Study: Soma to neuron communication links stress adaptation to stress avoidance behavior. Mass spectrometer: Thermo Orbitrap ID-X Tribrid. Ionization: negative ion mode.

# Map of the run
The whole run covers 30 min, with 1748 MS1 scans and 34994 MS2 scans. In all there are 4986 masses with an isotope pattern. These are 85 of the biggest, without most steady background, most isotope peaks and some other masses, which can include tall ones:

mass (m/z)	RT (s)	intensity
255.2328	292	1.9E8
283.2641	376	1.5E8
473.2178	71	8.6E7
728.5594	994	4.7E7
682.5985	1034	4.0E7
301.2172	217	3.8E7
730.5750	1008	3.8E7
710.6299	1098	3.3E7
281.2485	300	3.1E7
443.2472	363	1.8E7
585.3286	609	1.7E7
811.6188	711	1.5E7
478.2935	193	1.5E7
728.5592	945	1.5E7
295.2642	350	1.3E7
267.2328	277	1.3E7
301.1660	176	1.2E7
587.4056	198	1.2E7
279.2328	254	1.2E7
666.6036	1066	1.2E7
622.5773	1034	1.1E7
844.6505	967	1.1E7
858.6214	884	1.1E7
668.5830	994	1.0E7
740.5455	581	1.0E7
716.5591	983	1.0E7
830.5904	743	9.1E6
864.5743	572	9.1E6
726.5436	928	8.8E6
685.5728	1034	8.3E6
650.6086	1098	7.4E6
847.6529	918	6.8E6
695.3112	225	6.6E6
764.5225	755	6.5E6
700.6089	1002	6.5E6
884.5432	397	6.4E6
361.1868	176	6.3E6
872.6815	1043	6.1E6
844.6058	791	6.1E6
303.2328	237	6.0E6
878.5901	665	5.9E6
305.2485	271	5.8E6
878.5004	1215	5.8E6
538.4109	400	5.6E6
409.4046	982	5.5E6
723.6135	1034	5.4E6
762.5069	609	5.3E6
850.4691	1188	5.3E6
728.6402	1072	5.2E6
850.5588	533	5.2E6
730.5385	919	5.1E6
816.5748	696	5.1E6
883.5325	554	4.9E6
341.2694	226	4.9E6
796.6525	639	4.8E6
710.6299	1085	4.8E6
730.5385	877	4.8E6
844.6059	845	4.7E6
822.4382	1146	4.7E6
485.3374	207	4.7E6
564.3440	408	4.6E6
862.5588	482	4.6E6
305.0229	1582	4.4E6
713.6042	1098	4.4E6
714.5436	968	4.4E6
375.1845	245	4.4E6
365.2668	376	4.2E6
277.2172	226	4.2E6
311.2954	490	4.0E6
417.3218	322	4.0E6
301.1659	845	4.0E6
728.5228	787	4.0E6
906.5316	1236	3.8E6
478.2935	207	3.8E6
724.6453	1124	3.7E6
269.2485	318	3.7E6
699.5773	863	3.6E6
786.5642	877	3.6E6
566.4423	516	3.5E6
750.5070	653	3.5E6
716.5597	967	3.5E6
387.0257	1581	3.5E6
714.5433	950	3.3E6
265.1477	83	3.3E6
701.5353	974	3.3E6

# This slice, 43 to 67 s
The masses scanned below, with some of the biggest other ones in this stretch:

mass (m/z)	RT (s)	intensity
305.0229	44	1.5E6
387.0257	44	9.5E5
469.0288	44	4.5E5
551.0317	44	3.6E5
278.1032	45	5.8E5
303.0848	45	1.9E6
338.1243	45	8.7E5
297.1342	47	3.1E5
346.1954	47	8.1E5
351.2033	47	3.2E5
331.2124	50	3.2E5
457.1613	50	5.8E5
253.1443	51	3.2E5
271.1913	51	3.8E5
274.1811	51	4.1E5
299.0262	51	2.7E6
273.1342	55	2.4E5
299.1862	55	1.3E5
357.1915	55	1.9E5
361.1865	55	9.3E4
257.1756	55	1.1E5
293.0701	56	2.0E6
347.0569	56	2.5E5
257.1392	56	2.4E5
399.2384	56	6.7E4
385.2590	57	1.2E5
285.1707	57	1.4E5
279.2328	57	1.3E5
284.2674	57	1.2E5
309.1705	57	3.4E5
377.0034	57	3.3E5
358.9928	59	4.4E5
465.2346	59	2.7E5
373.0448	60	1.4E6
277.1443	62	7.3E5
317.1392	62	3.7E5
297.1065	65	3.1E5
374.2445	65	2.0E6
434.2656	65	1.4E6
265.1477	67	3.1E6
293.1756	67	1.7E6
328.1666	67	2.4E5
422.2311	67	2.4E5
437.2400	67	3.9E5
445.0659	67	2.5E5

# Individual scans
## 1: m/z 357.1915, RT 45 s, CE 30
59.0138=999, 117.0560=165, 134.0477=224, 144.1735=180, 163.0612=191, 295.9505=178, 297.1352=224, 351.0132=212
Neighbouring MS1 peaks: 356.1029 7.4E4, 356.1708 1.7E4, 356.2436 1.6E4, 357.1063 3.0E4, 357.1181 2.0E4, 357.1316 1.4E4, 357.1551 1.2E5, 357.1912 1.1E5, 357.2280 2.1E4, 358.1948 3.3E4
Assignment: The ion is C18H29O7-. This scan alone may not settle the call. The spectrum may be mixed.

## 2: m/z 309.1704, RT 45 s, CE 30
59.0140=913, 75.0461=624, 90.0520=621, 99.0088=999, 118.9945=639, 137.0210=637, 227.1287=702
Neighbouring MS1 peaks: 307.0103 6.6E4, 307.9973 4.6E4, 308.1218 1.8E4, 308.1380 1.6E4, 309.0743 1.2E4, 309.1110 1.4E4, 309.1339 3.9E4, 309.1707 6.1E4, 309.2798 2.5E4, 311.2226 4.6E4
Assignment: Assigned product ions: 227.1287 C12H19O4-, 99.0088 C4H3O3-, 59.0140 C2H3O2-. Best ion formula, uncertain: C17H25O5-. The spectrum may be mixed.

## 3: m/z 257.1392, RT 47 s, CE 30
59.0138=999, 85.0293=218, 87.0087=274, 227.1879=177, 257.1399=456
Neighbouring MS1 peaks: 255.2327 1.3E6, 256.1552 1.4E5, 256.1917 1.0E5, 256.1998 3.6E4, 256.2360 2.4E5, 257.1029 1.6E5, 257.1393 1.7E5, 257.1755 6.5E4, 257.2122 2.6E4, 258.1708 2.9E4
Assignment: Fragment formulas: 87.0087 C3H3O3-, 85.0293 C4H5O2-, 59.0138 C2H3O2-. The ion is C13H21O5-.

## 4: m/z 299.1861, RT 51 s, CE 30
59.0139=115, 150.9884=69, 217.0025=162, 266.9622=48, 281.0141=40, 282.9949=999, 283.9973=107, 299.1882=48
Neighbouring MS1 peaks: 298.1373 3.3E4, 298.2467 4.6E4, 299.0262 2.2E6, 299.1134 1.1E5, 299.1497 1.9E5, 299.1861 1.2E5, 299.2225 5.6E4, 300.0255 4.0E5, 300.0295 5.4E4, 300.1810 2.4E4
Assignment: The ion is C16H27O5-. Another ion of the same compound would help confirm this. The spectrum may be mixed.

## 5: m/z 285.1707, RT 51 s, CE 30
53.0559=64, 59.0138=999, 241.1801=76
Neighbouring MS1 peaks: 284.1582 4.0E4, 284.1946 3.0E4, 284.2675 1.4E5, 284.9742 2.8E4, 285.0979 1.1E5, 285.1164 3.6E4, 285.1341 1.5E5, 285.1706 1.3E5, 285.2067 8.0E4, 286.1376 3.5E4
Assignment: Assigned ions: 241.1801 C14H25O3-, 59.0138 C2H3O2-. Best ion formula, uncertain: C15H25O5-. The spectrum may be mixed.

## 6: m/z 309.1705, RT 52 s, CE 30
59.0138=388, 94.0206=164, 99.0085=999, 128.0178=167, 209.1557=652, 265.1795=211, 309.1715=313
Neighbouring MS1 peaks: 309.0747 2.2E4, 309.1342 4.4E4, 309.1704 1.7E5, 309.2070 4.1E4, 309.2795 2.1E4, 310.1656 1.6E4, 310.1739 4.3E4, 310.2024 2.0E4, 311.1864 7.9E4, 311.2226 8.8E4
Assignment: Assigned ions: 99.0085 C4H3O3-, 59.0138 C2H3O2-. Best ion formula, uncertain: C17H25O5-.

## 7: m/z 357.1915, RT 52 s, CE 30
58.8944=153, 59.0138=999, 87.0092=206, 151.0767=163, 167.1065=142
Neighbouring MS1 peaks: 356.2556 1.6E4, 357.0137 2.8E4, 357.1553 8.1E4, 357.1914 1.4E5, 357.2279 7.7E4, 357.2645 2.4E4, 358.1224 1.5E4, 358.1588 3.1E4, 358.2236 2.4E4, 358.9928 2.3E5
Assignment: Fragment formulas: 87.0092 C3H3O3-, 59.0138 C2H3O2-. The ion is C18H29O7-.

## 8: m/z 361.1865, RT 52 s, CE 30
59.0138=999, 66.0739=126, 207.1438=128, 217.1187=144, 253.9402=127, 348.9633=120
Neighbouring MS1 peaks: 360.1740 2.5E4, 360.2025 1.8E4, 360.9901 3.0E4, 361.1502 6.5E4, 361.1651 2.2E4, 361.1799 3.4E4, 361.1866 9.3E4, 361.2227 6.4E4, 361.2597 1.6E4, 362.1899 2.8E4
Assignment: Best ion formula, uncertain: C17H29O8-. The spectrum may be mixed.

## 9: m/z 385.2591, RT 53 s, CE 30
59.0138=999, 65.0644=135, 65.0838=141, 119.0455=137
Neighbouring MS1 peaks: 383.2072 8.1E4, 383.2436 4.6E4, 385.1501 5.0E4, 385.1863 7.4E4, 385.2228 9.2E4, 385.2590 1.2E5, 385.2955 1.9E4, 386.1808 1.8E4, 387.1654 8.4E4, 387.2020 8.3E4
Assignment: The ion is C21H37O6-.

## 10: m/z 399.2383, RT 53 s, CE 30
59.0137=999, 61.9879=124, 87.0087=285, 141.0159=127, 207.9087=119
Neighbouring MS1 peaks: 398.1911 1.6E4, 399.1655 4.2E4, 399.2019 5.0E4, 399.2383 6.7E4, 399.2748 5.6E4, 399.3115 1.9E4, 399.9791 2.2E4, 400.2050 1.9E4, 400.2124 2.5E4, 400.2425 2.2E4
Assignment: Assigned product ions: 87.0087 C3H3O3-, 59.0137 C2H3O2-. Best ion formula, uncertain: C21H35O7-. The spectrum may be mixed.

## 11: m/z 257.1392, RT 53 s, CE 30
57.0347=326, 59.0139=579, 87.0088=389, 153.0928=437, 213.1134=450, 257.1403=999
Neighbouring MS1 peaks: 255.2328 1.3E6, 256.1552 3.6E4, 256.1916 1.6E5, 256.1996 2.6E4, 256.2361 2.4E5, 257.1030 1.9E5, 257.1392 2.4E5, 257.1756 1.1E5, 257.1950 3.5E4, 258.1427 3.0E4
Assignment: Fragments: 213.1134 C11H17O4-, 153.0928 C9H13O2-, 87.0088 C3H3O3-, 59.0139 C2H3O2-, 57.0347 C3H5O-. The ion is C13H21O5-.

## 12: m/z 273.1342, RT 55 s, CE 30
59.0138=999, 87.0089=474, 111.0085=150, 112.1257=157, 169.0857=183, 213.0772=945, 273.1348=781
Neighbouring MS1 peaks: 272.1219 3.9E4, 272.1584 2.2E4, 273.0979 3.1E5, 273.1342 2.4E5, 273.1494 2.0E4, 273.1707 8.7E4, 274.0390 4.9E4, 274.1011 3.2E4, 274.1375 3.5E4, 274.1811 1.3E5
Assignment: Assigned ions: 213.0772 C10H13O5-, 111.0085 C5H3O3-, 87.0089 C3H3O3-, 59.0138 C2H3O2-. The ion is C13H21O6-.

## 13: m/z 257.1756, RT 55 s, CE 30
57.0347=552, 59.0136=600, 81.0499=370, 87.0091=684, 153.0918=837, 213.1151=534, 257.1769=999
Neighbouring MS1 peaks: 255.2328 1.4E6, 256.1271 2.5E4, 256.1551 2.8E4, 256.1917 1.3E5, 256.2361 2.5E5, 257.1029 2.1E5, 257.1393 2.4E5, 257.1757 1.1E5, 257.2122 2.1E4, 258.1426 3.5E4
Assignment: Peaks explained: 153.0918 C9H13O2-, 87.0091 C3H3O3-, 59.0136 C2H3O2-, 57.0347 C3H5O-. The ion is C14H25O4-.

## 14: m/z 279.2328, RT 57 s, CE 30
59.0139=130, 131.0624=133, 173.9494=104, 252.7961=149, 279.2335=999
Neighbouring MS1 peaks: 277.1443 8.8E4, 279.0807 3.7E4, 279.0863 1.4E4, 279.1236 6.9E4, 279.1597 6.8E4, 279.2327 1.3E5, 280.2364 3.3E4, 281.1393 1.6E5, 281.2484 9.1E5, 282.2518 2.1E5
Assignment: The ion is C18H31O2-. This scan alone may not settle the call. The spectrum may be mixed.

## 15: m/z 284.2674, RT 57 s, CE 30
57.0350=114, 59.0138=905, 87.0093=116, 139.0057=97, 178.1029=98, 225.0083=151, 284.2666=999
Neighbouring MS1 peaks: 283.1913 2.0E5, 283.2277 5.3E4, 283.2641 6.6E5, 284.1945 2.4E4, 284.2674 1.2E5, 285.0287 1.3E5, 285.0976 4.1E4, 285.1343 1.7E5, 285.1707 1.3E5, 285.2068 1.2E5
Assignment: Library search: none. No formula scored well. The spectrum may be mixed.

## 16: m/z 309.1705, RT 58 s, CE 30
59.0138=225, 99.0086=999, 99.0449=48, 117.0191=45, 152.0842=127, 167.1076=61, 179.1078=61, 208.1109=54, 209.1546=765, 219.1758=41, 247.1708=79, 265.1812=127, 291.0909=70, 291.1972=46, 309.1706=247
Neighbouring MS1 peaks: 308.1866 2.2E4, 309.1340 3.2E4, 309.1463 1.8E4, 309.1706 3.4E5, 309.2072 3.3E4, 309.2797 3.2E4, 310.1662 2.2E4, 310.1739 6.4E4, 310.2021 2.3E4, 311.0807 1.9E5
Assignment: Assigned ions: 209.1546 C13H21O2-, 99.0086 C4H3O3-. Best ion formula, uncertain: C17H25O5-.

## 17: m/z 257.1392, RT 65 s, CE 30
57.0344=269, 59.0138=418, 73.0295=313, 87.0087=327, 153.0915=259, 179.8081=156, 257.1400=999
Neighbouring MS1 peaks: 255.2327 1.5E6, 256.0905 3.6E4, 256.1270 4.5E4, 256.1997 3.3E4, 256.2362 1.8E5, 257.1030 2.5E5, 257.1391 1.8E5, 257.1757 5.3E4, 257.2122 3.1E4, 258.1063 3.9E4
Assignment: The ion is C13H21O5-.

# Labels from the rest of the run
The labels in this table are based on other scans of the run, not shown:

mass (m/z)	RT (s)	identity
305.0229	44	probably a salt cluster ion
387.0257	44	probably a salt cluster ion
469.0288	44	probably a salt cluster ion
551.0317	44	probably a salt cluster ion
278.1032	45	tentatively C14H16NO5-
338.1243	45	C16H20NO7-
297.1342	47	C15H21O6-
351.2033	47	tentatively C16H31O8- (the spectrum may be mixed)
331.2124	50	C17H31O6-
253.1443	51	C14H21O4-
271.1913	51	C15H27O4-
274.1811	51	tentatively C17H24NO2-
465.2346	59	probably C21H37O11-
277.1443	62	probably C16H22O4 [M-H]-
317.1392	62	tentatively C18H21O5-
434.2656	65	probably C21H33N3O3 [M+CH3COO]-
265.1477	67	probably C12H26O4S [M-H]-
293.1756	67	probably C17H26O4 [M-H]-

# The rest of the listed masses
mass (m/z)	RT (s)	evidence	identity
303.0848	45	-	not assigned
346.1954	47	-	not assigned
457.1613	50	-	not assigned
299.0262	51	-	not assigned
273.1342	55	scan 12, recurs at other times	C13H21O6- (perhaps background, or a peak's tail)
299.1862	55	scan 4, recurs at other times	probably C16H27O5- (the spectrum may be mixed) (perhaps background, or a peak's tail)
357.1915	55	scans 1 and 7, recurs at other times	probably C18H29O7- (the spectrum may be mixed) (perhaps background, or a peak's tail)
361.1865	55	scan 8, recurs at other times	tentatively C17H29O8- (the spectrum may be mixed) (perhaps background, or a peak's tail)
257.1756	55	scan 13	C14H25O4-
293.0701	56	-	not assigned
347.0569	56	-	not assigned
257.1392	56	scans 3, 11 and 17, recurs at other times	C13H21O5- (perhaps background, or a peak's tail)
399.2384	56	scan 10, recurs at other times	tentatively C21H35O7- (the spectrum may be mixed) (perhaps background, or a peak's tail)
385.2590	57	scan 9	C21H37O6-
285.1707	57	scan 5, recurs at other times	tentatively C15H25O5- (the spectrum may be mixed) (perhaps background, or a peak's tail)
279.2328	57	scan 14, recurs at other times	probably C18H31O2- (the spectrum may be mixed) (perhaps background, or a peak's tail)
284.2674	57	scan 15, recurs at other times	not assigned (perhaps background, or a peak's tail)
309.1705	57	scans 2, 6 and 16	tentatively C17H25O5- (the spectrum may be mixed)
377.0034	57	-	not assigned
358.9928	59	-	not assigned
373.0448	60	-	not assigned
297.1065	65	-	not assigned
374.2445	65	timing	probably [M-H]- of the molecule that gives 434.2656 (C21H33N3O3)
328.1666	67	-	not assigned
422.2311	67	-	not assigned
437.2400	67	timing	probably [M+NO3]- of the molecule that gives 434.2656 (C21H33N3O3)
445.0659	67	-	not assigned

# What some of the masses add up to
- At 65 s, 3 masses probably come from one molecule, C21H33N3O3: 434.2656 [M+CH3COO]-, 374.2445 [M-H]- and 437.2400 [M+NO3]-.